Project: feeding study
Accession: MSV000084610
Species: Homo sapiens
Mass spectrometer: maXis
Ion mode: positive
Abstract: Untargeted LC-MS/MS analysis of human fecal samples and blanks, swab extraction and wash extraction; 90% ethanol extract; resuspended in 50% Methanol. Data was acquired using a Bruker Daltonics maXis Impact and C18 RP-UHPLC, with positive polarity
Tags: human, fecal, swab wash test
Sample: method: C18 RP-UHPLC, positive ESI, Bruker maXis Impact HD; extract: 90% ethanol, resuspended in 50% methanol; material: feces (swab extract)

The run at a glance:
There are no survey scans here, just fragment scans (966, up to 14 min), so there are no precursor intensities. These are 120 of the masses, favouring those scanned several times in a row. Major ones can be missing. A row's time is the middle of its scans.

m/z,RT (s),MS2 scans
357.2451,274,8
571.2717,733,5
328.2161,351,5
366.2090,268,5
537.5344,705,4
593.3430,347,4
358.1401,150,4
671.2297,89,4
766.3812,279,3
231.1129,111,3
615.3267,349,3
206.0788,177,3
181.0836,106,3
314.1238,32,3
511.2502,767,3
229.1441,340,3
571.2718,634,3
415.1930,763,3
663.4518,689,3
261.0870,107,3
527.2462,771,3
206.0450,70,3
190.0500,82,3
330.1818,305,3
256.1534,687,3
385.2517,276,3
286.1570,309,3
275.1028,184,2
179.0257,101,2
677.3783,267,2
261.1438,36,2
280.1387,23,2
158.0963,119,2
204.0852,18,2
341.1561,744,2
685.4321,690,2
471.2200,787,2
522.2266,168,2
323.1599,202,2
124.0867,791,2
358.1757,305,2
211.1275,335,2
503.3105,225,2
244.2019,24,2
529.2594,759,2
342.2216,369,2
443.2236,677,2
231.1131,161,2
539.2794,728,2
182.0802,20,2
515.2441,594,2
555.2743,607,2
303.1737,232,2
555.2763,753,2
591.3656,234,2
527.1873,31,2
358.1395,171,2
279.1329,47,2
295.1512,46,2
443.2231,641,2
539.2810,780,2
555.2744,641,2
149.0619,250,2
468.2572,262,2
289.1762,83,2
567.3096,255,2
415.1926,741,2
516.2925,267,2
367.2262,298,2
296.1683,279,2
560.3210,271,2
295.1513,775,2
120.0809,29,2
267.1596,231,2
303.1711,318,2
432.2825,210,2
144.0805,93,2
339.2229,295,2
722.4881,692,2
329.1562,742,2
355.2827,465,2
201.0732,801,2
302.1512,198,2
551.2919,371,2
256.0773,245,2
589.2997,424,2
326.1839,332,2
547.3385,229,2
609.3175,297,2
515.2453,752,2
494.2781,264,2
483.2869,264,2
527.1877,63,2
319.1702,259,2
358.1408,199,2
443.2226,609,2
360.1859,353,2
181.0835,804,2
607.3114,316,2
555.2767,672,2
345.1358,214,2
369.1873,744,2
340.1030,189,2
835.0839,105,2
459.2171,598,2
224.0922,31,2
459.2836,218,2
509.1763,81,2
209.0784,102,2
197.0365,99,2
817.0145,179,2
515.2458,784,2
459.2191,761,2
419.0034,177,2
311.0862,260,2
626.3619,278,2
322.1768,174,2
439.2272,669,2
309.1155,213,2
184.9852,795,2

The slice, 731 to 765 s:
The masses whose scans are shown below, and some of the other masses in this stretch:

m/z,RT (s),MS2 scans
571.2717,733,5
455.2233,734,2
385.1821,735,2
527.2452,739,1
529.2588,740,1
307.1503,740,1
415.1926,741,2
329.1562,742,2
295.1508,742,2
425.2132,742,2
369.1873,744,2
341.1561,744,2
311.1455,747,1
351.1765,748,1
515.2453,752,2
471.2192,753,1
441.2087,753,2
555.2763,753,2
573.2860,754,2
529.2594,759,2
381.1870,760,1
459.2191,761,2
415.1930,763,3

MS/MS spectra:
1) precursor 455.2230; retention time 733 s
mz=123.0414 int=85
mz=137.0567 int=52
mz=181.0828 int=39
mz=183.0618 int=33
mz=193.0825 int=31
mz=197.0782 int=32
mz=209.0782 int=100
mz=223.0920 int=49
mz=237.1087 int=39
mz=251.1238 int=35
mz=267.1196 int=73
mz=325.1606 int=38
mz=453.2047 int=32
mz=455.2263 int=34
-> Best ion formula, uncertain: C21H36NaO9+. This scan alone may not settle the call. (p = 0.75).
Peak assignments: 137.0567 C6H10NaO2+; 181.0828 C8H14NaO3+; 183.0618 C7H12NaO4+; 193.0825 C9H14NaO3+; 197.0782 C8H14NaO4+; 209.0782 C9H14NaO4+; 237.1087 C11H18NaO4+; 251.1238 C12H20NaO4+; 267.1196 C12H20NaO5+; 325.1606 C15H26NaO6+; 455.2263 C21H36NaO9+ precursor

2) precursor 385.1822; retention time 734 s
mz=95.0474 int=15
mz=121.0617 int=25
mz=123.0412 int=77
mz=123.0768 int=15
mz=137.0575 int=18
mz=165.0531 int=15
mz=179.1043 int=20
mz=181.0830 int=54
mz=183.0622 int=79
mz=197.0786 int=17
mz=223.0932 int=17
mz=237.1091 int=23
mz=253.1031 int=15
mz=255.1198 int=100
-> Best ion formula, uncertain: C17H30NaO8+. (p = 0.60).
Peak assignments: 95.0474 C4H8NaO+; 121.0617 C6H10NaO+; 123.0768 C6H12NaO+; 137.0575 C6H10NaO2+; 165.0531 C7H10NaO3+; 179.1043 C9H16NaO2+; 181.0830 C8H14NaO3+; 183.0622 C7H12NaO4+; 197.0786 C8H14NaO4+; 223.0932 C10H16NaO4+; 237.1091 C11H18NaO4+; 253.1031 C11H18NaO5+; 255.1198 C11H20NaO5+

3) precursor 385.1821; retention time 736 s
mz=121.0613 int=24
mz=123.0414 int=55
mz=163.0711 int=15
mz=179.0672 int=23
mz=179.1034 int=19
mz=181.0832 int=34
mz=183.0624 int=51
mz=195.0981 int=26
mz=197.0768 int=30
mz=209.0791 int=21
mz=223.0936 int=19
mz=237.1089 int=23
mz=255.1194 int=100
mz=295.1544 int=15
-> Best ion formula, uncertain: C17H30NaO8+. (p = 0.60).
Peak assignments: 121.0613 C6H10NaO+; 179.0672 C8H12NaO3+; 179.1034 C9H16NaO2+; 181.0832 C8H14NaO3+; 183.0624 C7H12NaO4+; 195.0981 C9H16NaO3+; 197.0768 C8H14NaO4+; 223.0936 C10H16NaO4+; 237.1089 C11H18NaO4+; 255.1194 C11H20NaO5+; 295.1544 C16H23O5+

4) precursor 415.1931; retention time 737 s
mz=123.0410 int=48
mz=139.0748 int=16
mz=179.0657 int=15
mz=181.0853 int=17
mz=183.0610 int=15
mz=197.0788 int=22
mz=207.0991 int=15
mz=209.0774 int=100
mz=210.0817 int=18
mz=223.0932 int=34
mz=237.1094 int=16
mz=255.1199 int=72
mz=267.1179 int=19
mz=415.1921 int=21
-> Best ion formula, uncertain: C18H32NaO9+. This ion alone may not settle the call. (p = 0.69).
Peak assignments: 139.0748 C8H11O2+; 181.0853 C10H13O3+; 197.0788 C8H14NaO4+; 207.0991 C10H16NaO3+; 209.0774 C9H14NaO4+; 223.0932 C10H16NaO4+; 237.1094 C11H18NaO4+; 255.1199 C11H20NaO5+; 415.1921 C18H32NaO9+ precursor

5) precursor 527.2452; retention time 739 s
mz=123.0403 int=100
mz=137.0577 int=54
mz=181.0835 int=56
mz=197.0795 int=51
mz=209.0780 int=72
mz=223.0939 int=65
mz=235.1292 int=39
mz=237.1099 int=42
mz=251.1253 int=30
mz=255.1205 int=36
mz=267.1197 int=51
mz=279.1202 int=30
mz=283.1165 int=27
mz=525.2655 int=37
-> Best ion formula, uncertain: C24H40NaO11+. The call may need more than this one scan. (p = 0.67).
Peak assignments: 137.0577 C6H10NaO2+; 181.0835 C8H14NaO3+; 209.0780 C9H14NaO4+; 223.0939 C10H16NaO4+; 235.1292 C12H20NaO3+; 237.1099 C11H18NaO4+; 251.1253 C12H20NaO4+; 255.1205 C11H20NaO5+; 267.1197 C12H20NaO5+; 279.1202 C13H20NaO5+

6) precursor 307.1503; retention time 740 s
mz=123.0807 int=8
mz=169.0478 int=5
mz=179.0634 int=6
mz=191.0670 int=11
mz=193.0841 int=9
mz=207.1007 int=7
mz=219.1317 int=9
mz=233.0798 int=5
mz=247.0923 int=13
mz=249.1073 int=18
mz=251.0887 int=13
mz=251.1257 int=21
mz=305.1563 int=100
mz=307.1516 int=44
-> Best ion formula, uncertain: C15H24NaO5+. The call may need more than this one scan.

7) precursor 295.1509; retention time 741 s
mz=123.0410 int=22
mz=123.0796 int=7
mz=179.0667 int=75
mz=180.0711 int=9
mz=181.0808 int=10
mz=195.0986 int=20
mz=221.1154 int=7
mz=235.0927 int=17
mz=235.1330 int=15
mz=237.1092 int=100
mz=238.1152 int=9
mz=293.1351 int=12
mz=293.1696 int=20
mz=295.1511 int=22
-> Best ion formula, uncertain: C14H24NaO5+. (p = 0.80).
Peak assignments: 123.0796 C8H11O+; 179.0667 C8H12NaO3+; 195.0986 C9H16NaO3+; 235.0927 C11H16NaO4+; 235.1330 C14H19O3+; 237.1092 C11H18NaO4+; 295.1511 C14H24NaO5+ precursor
Possible structures for C14H24O5 [M+Na]+ (probability): 0.16 1,2-bis[(4S)-2,2-dimethyl-1,3-dioxolan-4-yl]but-3-en-2-ol, C=CC(O)(CC1COC(C)(C)O1)C1COC(C)(C)O1; 0.84 none of these

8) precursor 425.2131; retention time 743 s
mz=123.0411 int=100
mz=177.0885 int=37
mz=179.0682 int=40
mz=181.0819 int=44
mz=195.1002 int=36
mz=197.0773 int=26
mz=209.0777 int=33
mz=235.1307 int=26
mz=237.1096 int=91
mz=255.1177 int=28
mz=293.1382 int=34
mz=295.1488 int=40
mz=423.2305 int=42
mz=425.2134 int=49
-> Ion C20H34NaO8+, likely [M+Na]+ of C20H34O8; structure open. (p = 0.89).
Peak assignments: 177.0885 C9H14NaO2+; 179.0682 C8H12NaO3+; 197.0773 C8H14NaO4+; 209.0777 C9H14NaO4+; 235.1307 C12H20NaO3+; 237.1096 C11H18NaO4+; 425.2134 C20H34NaO8+ precursor

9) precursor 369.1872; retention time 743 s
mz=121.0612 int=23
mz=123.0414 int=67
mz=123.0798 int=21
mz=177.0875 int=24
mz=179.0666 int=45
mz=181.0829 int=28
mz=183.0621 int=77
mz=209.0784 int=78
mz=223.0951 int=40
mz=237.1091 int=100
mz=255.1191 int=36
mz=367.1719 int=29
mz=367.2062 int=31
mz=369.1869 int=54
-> Candidate ion formulas, none certain: C17H30NaO7+ 0.10. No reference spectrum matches.

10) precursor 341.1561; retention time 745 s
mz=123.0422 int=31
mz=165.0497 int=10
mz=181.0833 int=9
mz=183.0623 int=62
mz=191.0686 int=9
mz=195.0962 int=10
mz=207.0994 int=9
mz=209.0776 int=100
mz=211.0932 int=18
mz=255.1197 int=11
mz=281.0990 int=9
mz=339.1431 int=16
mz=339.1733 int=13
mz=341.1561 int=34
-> Best ion formula, uncertain: C15H26NaO7+. The call may need more than this one scan. (p = 0.56).
Peak assignments: 181.0833 C8H14NaO3+; 183.0623 C7H12NaO4+; 191.0686 C9H12NaO3+; 207.0994 C10H16NaO3+; 209.0776 C9H14NaO4+; 211.0932 C9H16NaO4+; 255.1197 C11H20NaO5+; 281.0990 C12H18NaO6+; 341.1561 C15H26NaO7+ precursor

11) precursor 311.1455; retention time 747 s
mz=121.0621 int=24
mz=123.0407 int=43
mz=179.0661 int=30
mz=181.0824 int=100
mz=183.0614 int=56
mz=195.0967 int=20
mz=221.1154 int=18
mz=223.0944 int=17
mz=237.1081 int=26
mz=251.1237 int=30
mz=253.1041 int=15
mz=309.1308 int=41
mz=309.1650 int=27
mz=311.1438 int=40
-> Best ion formula, uncertain: C14H24NaO6+. The call may need more than this one scan. (p = 0.62).
Peak assignments: 121.0621 C6H10NaO+; 181.0824 C8H14NaO3+; 183.0614 C7H12NaO4+; 223.0944 C10H16NaO4+; 237.1081 C11H18NaO4+; 251.1237 C12H20NaO4+; 253.1041 C11H18NaO5+; 311.1438 C14H24NaO6+ precursor

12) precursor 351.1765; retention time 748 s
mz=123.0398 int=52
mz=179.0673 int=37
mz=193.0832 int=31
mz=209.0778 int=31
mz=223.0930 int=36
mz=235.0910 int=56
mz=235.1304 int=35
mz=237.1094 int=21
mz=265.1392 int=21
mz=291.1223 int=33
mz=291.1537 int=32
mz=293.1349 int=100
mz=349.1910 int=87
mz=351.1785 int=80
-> Ion C17H28NaO6+, likely [M+Na]+ of C17H28O6; structure open. (p = 0.80).
Peak assignments: 179.0673 C8H12NaO3+; 193.0832 C9H14NaO3+; 209.0778 C9H14NaO4+; 223.0930 C10H16NaO4+; 235.1304 C12H20NaO3+; 237.1094 C11H18NaO4+; 265.1392 C13H22NaO4+; 291.1223 C14H20NaO5+; 293.1349 C14H22NaO5+; 351.1785 C17H28NaO6+ precursor

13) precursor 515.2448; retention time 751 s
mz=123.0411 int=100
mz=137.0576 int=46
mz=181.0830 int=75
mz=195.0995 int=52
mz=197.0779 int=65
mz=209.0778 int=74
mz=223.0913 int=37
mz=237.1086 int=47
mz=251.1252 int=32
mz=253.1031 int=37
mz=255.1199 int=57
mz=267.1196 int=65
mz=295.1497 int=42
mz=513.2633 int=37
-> Best ion formula, uncertain: C21H35N6O9+. The call may need more than this one scan. (p = 0.65).
Peak assignments: 195.0995 C7H11N6O+; 223.0913 C7H15N2O6+

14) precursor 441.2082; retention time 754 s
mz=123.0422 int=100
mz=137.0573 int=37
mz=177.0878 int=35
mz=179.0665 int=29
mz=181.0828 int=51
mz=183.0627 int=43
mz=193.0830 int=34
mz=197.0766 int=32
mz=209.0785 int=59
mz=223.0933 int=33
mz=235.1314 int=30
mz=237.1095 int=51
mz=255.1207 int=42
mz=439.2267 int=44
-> Best ion formula, uncertain: C20H34NaO9+. This scan alone may not settle the call. (p = 0.69).
Peak assignments: 137.0573 C6H10NaO2+; 177.0878 C9H14NaO2+; 179.0665 C8H12NaO3+; 181.0828 C8H14NaO3+; 183.0627 C7H12NaO4+; 193.0830 C9H14NaO3+; 209.0785 C9H14NaO4+; 223.0933 C10H16NaO4+; 237.1095 C11H18NaO4+

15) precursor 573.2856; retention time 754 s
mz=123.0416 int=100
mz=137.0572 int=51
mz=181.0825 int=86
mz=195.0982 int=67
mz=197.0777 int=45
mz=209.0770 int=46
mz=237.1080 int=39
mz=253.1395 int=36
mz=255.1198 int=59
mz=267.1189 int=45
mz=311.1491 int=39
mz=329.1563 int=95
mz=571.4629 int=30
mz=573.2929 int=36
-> Candidate ion formulas, none certain: C26H46NaO12+ 0.08. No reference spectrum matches.

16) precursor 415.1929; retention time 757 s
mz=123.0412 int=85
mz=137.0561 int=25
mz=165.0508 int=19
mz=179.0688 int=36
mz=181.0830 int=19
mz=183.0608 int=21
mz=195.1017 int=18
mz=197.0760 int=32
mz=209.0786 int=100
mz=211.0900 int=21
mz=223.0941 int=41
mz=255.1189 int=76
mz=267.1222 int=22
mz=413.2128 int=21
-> Best ion formula, uncertain: C18H32NaO9+. This ion alone may not settle the call. (p = 0.86).
Peak assignments: 137.0561 C6H10NaO2+; 165.0508 C7H10NaO3+; 181.0830 C8H14NaO3+; 195.1017 C11H15O3+; 209.0786 C9H14NaO4+; 223.0941 C10H16NaO4+; 255.1189 C11H20NaO5+; 267.1222 C12H20NaO5+

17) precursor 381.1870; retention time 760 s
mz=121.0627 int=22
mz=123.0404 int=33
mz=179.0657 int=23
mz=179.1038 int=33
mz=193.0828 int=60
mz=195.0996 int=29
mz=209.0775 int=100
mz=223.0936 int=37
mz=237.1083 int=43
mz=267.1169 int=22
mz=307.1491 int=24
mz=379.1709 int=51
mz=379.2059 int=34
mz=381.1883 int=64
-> Ion C18H30NaO7+, likely [M+Na]+ of C18H30O7; structure open. This scan alone may not settle the call. (p = 0.82).
Peak assignments: 121.0627 C6H10NaO+; 179.1038 C9H16NaO2+; 193.0828 C9H14NaO3+; 195.0996 C9H16NaO3+; 209.0775 C9H14NaO4+; 223.0936 C10H16NaO4+; 237.1083 C11H18NaO4+; 307.1491 C15H24NaO5+; 381.1883 C18H30NaO7+ precursor

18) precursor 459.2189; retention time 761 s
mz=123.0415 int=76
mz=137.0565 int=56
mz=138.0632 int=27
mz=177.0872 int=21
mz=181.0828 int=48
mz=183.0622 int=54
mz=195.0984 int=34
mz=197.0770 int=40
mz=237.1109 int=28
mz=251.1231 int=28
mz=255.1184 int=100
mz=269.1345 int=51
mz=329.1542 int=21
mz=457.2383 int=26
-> Best ion formula, uncertain: C20H36NaO10+. This ion alone may not settle the call. (p = 0.79).
Peak assignments: 137.0565 C6H10NaO2+; 177.0872 C9H14NaO2+; 181.0828 C8H14NaO3+; 183.0622 C7H12NaO4+; 195.0984 C9H16NaO3+; 197.0770 C8H14NaO4+; 255.1184 C11H20NaO5+; 269.1345 C12H22NaO5+

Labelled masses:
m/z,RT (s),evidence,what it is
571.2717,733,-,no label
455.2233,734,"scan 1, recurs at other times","tentatively C21H36NaO9+ (perhaps background, or a peak's tail)"
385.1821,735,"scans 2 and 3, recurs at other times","tentatively C17H30NaO8+ (perhaps background, or a peak's tail)"
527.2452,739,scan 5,tentatively C24H40NaO11+
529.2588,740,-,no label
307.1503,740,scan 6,tentatively C15H24NaO5+
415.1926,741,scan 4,tentatively C18H32NaO9+
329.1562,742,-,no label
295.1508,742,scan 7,tentatively C14H24NaO5+
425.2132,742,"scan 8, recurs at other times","probably C20H34O8 [M+Na]+ (perhaps background, or a peak's tail)"
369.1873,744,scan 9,no label
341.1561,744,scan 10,tentatively C15H26NaO7+
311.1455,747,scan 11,tentatively C14H24NaO6+
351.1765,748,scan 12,probably C17H28O6 [M+Na]+
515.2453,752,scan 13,tentatively C21H35N6O9+
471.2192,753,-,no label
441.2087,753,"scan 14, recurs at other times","tentatively C20H34NaO9+ (perhaps background, or a peak's tail)"
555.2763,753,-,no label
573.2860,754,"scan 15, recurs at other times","no label (perhaps background, or a peak's tail)"
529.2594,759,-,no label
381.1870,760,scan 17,probably C18H30O7 [M+Na]+
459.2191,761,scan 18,tentatively C20H36NaO10+
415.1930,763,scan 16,tentatively C18H32NaO9+